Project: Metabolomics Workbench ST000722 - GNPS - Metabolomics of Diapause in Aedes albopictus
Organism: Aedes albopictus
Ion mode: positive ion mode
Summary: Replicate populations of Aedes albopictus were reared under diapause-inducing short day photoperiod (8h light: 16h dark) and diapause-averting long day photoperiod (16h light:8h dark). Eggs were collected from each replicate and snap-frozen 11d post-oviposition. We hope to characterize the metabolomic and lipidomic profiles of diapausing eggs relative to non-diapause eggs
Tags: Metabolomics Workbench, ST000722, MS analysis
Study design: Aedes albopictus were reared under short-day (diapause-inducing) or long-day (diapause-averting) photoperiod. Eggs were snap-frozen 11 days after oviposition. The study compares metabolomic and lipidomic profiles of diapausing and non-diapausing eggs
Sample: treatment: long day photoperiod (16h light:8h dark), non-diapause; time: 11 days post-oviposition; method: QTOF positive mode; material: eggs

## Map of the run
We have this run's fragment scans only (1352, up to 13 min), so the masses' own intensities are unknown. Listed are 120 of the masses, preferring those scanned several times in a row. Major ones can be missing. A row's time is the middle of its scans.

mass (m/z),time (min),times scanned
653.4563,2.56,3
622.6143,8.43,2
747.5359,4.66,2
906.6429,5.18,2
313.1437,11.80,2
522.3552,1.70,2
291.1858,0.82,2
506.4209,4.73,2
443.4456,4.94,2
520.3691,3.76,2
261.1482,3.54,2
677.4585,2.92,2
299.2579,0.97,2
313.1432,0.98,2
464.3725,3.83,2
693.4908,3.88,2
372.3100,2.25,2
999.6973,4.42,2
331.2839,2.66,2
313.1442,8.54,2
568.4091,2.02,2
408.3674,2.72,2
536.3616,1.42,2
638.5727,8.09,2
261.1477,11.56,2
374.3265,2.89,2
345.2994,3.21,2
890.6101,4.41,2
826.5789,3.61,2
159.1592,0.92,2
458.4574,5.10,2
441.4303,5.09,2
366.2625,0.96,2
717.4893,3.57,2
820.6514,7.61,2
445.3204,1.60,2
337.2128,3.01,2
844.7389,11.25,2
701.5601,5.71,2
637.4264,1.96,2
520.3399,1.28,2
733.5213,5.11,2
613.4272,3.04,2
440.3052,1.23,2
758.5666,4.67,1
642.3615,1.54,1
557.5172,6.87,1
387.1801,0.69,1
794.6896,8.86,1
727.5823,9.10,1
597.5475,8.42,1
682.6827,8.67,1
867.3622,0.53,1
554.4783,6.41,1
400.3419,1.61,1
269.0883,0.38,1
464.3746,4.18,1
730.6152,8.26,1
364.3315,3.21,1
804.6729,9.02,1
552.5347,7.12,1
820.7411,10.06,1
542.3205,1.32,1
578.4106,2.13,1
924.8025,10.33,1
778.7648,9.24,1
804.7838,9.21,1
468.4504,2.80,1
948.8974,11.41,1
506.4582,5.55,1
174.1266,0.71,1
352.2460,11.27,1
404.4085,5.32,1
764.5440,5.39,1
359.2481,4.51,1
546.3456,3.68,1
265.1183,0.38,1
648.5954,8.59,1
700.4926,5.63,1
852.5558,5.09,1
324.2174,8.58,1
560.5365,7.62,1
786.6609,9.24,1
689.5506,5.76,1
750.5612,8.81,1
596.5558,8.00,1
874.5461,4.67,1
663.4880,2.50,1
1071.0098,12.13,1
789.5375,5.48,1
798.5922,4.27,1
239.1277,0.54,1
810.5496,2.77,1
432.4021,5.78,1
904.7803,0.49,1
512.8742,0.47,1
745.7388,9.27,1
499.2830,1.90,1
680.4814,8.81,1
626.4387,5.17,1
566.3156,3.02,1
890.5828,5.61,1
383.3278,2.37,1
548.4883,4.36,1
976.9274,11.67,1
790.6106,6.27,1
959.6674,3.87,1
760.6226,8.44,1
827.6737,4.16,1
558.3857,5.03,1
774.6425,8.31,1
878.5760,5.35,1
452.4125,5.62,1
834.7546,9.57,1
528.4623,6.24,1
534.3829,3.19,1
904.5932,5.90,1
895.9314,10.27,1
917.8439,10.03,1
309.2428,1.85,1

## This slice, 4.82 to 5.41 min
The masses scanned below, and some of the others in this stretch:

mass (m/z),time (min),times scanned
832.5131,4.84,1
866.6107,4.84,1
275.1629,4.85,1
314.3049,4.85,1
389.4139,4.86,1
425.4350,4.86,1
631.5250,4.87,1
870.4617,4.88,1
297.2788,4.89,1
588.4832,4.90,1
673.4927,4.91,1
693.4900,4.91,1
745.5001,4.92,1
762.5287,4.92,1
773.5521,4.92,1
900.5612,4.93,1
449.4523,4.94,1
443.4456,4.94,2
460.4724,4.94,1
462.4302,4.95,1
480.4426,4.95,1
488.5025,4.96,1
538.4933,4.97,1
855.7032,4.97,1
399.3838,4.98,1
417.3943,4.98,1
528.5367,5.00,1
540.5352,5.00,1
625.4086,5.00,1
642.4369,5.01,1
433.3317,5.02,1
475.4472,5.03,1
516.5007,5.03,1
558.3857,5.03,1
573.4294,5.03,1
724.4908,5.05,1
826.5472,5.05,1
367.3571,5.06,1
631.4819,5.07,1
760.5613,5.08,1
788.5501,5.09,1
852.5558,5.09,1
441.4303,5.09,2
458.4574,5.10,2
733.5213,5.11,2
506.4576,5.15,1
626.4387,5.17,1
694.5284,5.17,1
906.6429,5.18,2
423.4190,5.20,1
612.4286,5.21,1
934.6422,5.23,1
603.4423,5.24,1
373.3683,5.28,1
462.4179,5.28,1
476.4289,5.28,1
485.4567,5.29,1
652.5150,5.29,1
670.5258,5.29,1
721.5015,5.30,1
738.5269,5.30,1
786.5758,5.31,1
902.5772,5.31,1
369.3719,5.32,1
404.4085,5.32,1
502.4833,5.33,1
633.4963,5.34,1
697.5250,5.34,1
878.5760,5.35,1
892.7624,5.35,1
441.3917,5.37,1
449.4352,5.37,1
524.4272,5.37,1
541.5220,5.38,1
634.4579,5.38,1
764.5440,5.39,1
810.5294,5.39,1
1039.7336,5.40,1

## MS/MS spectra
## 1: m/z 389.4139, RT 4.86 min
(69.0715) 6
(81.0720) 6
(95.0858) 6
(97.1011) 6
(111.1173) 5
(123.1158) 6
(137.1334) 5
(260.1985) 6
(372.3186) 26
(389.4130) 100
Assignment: By mass alone: 137.1334 C10H17+, 111.1173 C8H15+, 97.1011 C7H13+, 95.0858 C7H11+.

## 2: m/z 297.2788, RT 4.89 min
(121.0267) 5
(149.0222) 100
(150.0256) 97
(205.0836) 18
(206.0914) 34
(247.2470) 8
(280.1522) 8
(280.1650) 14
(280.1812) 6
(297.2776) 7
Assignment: Ion formula C19H37O2+; adduct and structure open. Another ion of the same compound would help confirm this. Some main peaks are unassigned, so the spectrum may be mixed.

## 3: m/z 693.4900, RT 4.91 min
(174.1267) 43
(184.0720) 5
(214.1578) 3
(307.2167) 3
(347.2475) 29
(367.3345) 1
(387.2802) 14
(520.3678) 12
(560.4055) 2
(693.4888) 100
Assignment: Best ion formula, uncertain: C48H61N4+. (p = 0.71).
Peak formulas, by exact mass:
  174.1267 C12H16N+
  214.1578 C15H20N+
  307.2167 C21H27N2+
  347.2475 C24H31N2+
  387.2802 C27H35N2+
  520.3678 C36H46N3+
  693.4888 C48H61N4+ (precursor)

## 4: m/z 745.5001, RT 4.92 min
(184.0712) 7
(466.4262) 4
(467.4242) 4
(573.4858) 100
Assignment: Best ion formula, uncertain: C40H74O10P+.
Peak formulas, by exact mass:
  573.4858 C37H65O4+

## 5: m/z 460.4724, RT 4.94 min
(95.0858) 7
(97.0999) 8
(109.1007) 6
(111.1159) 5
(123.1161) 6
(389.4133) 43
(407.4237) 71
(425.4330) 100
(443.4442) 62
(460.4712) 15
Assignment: Ion C28H62NO3+, likely [M+NH4]+ of C28H58O3; structure open. (p = 0.86). Class: Fatty Acyls.
Ranked candidates for C28H58O3 [M+NH4]+:
  OCCCCCCCCCCCCCCCCCCCCCCCCCCC(O)CO (in silico) 9%
  octacosane-1,3,27-triol, CC(O)CCCCCCCCCCCCCCCCCCCCCCCC(O)CCO 9%
  none of these 82%
Peak formulas, by exact mass:
  95.0858 C7H11+
  97.0999 C7H13+
  109.1007 C8H13+
  111.1159 C8H15+
  123.1161 C9H15+
  389.4133 C28H53+
  407.4237 C28H55O+ loss of 2 H2O + NH3
  425.4330 C28H57O2+ loss of H2O + NH3
  443.4442 C28H59O3+ loss of NH3
  460.4712 C28H62NO3+ (precursor)

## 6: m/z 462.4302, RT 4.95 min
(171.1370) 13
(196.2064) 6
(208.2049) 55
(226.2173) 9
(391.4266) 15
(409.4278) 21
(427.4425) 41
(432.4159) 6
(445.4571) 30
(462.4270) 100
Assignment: Best ion formula, uncertain: C30H56NO2+. (p = 0.80).
Peak formulas, by exact mass:
  171.1370 C10H19O2+
  196.2064 C13H26N+
  208.2049 C14H26N+
  226.2173 C14H28NO+
  391.4266 C28H55+ loss of C2HNO2
  432.4159 C29H54NO+ loss of CH2O
  462.4270 C30H56NO2+ (precursor)

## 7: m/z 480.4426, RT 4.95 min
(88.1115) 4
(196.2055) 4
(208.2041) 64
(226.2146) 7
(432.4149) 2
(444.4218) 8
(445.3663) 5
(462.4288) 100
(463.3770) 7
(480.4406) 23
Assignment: A weak lead: Cer 30:2;O2, C30H57NO3, [M+H]+. (p = 0.61).
Peak formulas, by exact mass:
  88.1115 C5H14N+
  196.2055 C13H26N+
  208.2041 C14H26N+
  226.2146 C14H28NO+
  444.4218 C30H54NO+ loss of 2 H2O
  462.4288 C30H56NO2+ loss of H2O
  480.4406 C30H58NO3+ (precursor)

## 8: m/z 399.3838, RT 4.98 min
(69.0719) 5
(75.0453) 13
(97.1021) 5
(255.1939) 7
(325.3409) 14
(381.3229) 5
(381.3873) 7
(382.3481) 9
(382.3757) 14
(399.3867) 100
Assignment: By mass alone: 97.1021 C7H13+.

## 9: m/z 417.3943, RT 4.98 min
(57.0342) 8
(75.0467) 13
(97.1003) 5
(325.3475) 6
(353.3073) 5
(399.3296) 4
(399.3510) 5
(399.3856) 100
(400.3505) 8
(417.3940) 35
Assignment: Ion C25H53O4+, likely [M+H]+ of C25H52O4; structure open.

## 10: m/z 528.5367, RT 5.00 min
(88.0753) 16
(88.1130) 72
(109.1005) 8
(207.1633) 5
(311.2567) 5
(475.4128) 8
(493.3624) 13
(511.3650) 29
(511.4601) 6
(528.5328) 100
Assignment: By mass alone: 109.1005 C8H13+, 88.1130 C5H14N+, 88.0753 C4H10NO+.

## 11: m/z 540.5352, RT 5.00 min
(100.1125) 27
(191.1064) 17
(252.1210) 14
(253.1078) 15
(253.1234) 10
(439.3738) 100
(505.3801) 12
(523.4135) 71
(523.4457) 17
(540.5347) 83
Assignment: By mass alone: 100.1125 C6H14N+.

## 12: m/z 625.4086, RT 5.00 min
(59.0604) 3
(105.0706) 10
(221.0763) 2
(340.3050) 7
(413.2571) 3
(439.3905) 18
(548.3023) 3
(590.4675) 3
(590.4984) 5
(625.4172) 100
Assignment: By mass alone: 105.0706 C8H9+, 59.0604 C2H7N2+.

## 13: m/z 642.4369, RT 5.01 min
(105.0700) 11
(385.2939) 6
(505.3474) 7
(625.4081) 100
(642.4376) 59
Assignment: Best ion formula, uncertain: C38H60NO7+. (p = 0.51).
Ranked candidates for C38H56O7 [M+NH4]+:
  CCCCCCCCCCCCCCCC(=O)OCC(O)C1OC(c2ccc(C)cc2)OC2COC(c3ccc(C)cc3)OC21 (in silico) 10%
  none of these 90%
Peak formulas, by exact mass:
  105.0700 C8H9+
  385.2939 C22H41O5+
  625.4081 C38H57O7+ loss of NH3
  642.4376 C38H60NO7+ (precursor)

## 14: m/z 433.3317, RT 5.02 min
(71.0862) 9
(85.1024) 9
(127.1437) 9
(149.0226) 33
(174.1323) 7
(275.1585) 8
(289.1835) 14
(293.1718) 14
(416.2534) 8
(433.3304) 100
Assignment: Best ion formula, uncertain: C27H45O4+. This spectrum alone may not be enough to confirm it.

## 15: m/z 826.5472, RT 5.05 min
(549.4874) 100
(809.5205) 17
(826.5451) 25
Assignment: Likely the lipid PI 32:1 (C41H77O13P, [M+NH4]+). (p = 0.78).
Peak formulas, by exact mass:
  549.4874 C35H65O4+
  809.5205 C41H78O13P+ loss of NH3
  826.5451 C41H81NO13P+ (precursor)

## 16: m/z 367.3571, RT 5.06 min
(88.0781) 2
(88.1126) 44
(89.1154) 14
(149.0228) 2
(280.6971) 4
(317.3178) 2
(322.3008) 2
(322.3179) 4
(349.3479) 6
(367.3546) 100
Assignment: Best ion formula, uncertain: C24H47O2+.

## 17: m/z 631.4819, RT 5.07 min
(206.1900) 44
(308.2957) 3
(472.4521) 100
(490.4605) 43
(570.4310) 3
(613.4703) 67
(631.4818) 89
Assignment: Likely the lipid PE-Cer 32:2;O2 (C34H67N2O6P, [M+H]+). (p = 0.73).
Peak formulas, by exact mass:
  206.1900 C14H24N+
  472.4521 C32H58NO+
  490.4605 C32H60NO2+
  613.4703 C34H66N2O5P+ loss of H2O
  631.4818 C34H68N2O6P+ (precursor)

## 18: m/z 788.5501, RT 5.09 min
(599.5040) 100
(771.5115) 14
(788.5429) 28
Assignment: Best ion formula, uncertain: C42H79NO10P+.
Peak formulas, by exact mass:
  599.5040 C39H67O4+
  771.5115 C42H76O10P+ loss of NH3
  788.5429 C42H79NO10P+ (precursor)

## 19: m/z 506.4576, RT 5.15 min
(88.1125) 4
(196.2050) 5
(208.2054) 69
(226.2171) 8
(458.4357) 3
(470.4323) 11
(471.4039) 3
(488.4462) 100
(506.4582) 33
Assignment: A weak lead: Cer 32:3;O2, C32H59NO3, [M+H]+. (p = 0.56).
Peak formulas, by exact mass:
  88.1125 C5H14N+
  196.2050 C13H26N+
  208.2054 C14H26N+
  226.2171 C14H28NO+
  470.4323 C32H56NO+ loss of 2 H2O
  488.4462 C32H58NO2+ loss of H2O
  506.4582 C32H60NO3+ (precursor)

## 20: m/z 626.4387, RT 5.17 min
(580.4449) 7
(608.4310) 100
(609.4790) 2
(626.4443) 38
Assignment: Ranked ion formulas (unconfirmed): C38H60NO6+ 0.68. Top candidate: [M+H]+ of C38H59NO6.

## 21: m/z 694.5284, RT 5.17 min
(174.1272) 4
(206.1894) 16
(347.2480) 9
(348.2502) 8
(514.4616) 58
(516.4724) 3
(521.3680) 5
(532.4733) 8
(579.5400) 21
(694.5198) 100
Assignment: Neutral losses: C6H10O5 to 532.4733, C6H12O6 to 514.4616. By mass alone: 174.1272 C12H16N+.

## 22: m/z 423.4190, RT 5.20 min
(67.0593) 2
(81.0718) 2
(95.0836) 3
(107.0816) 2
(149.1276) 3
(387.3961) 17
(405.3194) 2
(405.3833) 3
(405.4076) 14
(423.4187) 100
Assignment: Ion C28H55O2+, likely [M+H]+ of C28H54O2; structure open. (p = 0.76).
Ranked candidates for C28H54O2 [M+H]+:
  5-tetracosyloxolan-2-one, CCCCCCCCCCCCCCCCCCCCCCCCC1CCC(=O)O1 15%
  6-tricosyloxan-2-one, CCCCCCCCCCCCCCCCCCCCCCCC1CCCC(=O)O1 9%
  none of these 76%
Peak formulas, by exact mass:
  387.3961 C28H51+ loss of 2 H2O
  405.4076 C28H53O+ loss of H2O
  423.4187 C28H55O2+ (precursor)

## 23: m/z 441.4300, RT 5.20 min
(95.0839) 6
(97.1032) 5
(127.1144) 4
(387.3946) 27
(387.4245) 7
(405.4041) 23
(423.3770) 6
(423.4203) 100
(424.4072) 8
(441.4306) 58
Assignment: Best ion formula, uncertain: C28H57O3+. A better scan would help confirm this. (p = 0.90).
Peak formulas, by exact mass:
  423.4203 C28H55O2+ loss of H2O
  441.4306 C28H57O3+ (precursor)

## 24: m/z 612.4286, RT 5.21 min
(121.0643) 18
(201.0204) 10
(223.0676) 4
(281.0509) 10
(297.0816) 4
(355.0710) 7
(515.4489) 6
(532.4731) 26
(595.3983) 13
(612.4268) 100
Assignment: Neutral losses: NH3 to 595.3983, SO3 to 532.4731.

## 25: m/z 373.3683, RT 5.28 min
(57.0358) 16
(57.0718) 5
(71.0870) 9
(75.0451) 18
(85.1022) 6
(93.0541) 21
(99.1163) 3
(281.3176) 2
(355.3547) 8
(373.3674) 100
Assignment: A weak lead: MG O-20:0, C23H48O3, [M+H]+. (p = 0.53).
Peak formulas, by exact mass:
  75.0451 C3H7O2+
  85.1022 C6H13+
  93.0541 C3H9O3+
  99.1163 C7H15+
  281.3176 C20H41+ loss of C3H8O3
  355.3547 C23H47O2+ loss of H2O
  373.3674 C23H49O3+ (precursor)

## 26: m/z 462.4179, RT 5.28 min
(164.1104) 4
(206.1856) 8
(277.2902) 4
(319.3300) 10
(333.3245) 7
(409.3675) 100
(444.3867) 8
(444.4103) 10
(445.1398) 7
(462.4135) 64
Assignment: Ranked ion formulas (unconfirmed): C26H56NO5+ 0.25.

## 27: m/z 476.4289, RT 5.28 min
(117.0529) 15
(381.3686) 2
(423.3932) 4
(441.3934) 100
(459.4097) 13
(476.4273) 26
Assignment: Ranked ion formulas (unconfirmed): C27H58NO5+ 0.19.

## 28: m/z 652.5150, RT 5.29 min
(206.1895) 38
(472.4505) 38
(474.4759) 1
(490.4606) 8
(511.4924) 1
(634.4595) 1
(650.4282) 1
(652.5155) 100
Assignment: Likely the lipid HexCer 32:2;O2 (C38H71NO8, [M+H-H2O]+). (p = 0.84).
Peak formulas, by exact mass:
  206.1895 C14H24N+
  472.4505 C32H58NO+
  490.4606 C32H60NO2+
  652.5155 C38H70NO7+ (precursor)

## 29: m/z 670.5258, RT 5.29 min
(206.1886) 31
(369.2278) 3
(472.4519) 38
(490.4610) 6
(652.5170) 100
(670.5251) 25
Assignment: Appears at about the same time as scan 28, and together they fit one molecule, C38H71NO8, as [M+H-H2O]+ there and [M+H]+ here. A weak lead: HexCer 32:2;O2, C38H71NO8, [M+H]+. (p = 0.59).
Peak formulas, by exact mass:
  206.1886 C14H24N+
  472.4519 C32H58NO+
  490.4610 C32H60NO2+
  652.5170 C38H70NO7+ loss of H2O
  670.5251 C38H72NO8+ (precursor)

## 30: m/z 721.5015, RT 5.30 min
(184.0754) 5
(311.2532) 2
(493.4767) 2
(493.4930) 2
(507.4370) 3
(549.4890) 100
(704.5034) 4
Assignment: Best ion formula, uncertain: C38H74O10P+.
Peak formulas, by exact mass:
  549.4890 C35H65O4+

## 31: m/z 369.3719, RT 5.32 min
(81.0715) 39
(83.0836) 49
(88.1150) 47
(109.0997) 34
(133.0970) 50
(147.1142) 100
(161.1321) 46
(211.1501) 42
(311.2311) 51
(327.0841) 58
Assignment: By mass alone: 161.1321 C12H17+.

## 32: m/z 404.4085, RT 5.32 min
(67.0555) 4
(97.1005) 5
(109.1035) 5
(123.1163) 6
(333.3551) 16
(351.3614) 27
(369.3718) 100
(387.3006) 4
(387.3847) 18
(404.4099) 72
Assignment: Ion C24H54NO3+, likely [M+NH4]+ of C24H50O3; structure open. (p = 0.86).
Ranked candidates for C24H50O3 [M+NH4]+:
  CCCCCCCCCCCCCCCCCCCCCC(O)C(O)CO (in silico) 5%
  OCCCCCCCCCCCCCCCCCCCCCCC(O)CO (in silico) 3%
  18,20-dimethyldocosane-1,19,21-triol, CC(O)C(C)C(O)C(C)CCCCCCCCCCCCCCCCCO 3%
  none of these 89%
Peak formulas, by exact mass:
  97.1005 C7H13+
  123.1163 C9H15+
  351.3614 C24H47O+ loss of 2 H2O + NH3
  369.3718 C24H49O2+ loss of H2O + NH3
  387.3847 C24H51O3+ loss of NH3
  404.4099 C24H54NO3+ (precursor)

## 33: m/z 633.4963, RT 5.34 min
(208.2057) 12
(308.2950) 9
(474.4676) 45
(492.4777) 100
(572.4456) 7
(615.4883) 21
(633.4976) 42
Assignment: Likely the lipid PE-Cer 32:1;O2 (C34H69N2O6P, [M+H]+). (p = 0.74).
Peak formulas, by exact mass:
  208.2057 C14H26N+
  308.2950 C20H38NO+
  474.4676 C32H60NO+
  492.4777 C32H62NO2+
  572.4456 C32H63NO5P+ loss of C2H7NO
  615.4883 C34H68N2O5P+ loss of H2O
  633.4976 C34H70N2O6P+ (precursor)

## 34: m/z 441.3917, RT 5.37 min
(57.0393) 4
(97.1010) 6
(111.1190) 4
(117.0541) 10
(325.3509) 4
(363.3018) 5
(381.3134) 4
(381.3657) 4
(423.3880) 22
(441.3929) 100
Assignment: By mass alone: 117.0541 C5H9O3+, 97.1010 C7H13+.

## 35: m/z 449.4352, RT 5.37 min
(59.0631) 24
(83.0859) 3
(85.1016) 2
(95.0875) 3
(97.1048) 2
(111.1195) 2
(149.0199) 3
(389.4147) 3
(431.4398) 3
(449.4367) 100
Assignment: Ion formula C30H57O2+; adduct and structure open. Another ion of the same compound would help confirm this.

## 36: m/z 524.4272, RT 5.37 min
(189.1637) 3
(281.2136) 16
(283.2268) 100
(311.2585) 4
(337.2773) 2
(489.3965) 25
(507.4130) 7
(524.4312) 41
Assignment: Ranked ion formulas (unconfirmed): C31H58NO5+ 0.18.

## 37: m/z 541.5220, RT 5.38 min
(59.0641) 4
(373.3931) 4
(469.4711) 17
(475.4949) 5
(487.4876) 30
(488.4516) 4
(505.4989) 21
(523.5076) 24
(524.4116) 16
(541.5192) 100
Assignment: Neutral losses: H2O to 523.5076, 2 H2O to 505.4989, 3 H2O to 487.4876. Ranked ion formulas (unconfirmed): C34H69O4+ 0.67. Top candidate: [M+H]+ of C34H68O4. Under C34H69O4+: fragments: 523.5076 C34H67O3+, 505.4989 C34H65O2+, 487.4876 C34H63O+.

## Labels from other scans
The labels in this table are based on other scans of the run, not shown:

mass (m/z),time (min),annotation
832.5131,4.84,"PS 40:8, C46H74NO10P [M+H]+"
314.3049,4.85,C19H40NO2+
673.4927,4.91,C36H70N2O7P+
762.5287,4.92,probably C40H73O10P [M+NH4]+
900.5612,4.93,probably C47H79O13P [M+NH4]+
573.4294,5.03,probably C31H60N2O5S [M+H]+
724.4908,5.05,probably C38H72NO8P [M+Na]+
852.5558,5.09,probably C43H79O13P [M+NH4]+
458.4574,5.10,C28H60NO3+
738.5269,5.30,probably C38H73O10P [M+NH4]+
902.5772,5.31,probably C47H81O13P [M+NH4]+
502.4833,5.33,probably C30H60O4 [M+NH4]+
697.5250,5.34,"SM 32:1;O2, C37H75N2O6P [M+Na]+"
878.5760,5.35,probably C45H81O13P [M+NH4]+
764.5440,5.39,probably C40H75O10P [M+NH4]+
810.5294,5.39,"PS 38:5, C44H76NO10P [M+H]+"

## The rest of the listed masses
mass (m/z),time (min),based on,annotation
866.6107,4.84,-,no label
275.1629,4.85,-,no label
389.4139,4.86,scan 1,no label
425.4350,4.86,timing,probably [M+H-H2O]+ of the molecule that gives 460.4724 (C28H58O3)
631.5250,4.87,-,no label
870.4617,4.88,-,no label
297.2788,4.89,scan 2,probably C19H37O2+ (the spectrum may be mixed)
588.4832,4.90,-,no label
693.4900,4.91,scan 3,tentatively C48H61N4+
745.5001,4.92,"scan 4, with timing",probably [M+H]+ of the molecule that gives 762.5287 (C40H73O10P)
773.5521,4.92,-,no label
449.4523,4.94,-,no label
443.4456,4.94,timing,probably [M+H]+ of the molecule that gives 460.4724 (C28H58O3)
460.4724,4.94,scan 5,probably C28H58O3 [M+NH4]+
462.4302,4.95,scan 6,tentatively C30H56NO2+
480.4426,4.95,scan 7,"tentatively Cer 30:2;O2, C30H57NO3 [M+H]+"
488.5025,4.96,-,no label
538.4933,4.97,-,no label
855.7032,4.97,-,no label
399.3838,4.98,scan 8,no label
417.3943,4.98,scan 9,probably C25H52O4 [M+H]+
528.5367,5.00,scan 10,no label
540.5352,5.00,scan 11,no label
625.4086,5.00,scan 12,no label
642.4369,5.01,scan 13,tentatively C38H60NO7+
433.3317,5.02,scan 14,tentatively C27H45O4+
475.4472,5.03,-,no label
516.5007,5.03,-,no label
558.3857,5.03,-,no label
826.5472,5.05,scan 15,"likely PI 32:1, C41H77O13P [M+NH4]+"
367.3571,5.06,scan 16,tentatively C24H47O2+
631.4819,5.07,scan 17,"likely PE-Cer 32:2;O2, C34H67N2O6P [M+H]+"
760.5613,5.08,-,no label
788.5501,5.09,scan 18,tentatively C42H79NO10P+
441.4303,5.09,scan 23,tentatively C28H57O3+
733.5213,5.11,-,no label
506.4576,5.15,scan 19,"tentatively Cer 32:3;O2, C32H59NO3 [M+H]+"
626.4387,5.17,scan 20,no label
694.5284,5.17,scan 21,no label
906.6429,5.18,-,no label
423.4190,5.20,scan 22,probably C28H54O2 [M+H]+
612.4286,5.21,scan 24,no label
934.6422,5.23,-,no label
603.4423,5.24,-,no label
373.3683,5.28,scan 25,"tentatively MG O-20:0, C23H48O3 [M+H]+"
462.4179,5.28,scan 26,no label
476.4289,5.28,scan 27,no label
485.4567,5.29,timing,probably [M+H]+ of the molecule that gives 502.4833 (C30H60O4)
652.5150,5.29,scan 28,"likely HexCer 32:2;O2, C38H71NO8 [M+H-H2O]+"
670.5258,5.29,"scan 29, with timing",probably [M+H]+ of the molecule that gives 652.5150 (likely HexCer 32:2;O2)
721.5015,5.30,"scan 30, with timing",probably [M+H]+ of the molecule that gives 738.5269 (C38H73O10P)
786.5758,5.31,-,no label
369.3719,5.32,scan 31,no label
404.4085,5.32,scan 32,probably C24H50O3 [M+NH4]+
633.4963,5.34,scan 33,"likely PE-Cer 32:1;O2, C34H69N2O6P [M+H]+"
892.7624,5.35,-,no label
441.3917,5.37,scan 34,no label
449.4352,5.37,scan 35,probably C30H57O2+
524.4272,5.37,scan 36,no label
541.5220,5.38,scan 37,no label
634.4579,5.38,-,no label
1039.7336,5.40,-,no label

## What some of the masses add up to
- At 4.92 min, 2 masses probably come from one molecule, C40H73O10P: 762.5287 [M+NH4]+ and 745.5001 [M+H]+.
- At 4.94 min, 3 masses probably come from one molecule, C28H58O3: 460.4724 [M+NH4]+, 443.4456 [M+H]+ and 425.4350 [M+H-H2O]+.
- At 5.29 min, 2 masses probably come from one molecule, likely HexCer 32:2;O2 (C38H71NO8): 652.5150 [M+H-H2O]+ and 670.5258 [M+H]+.
- At 5.30 min, 2 masses probably come from one molecule, C38H73O10P: 738.5269 [M+NH4]+ and 721.5015 [M+H]+.
- At 5.33 min, 2 masses probably come from one molecule, C30H60O4: 502.4833 [M+NH4]+ and 485.4567 [M+H]+.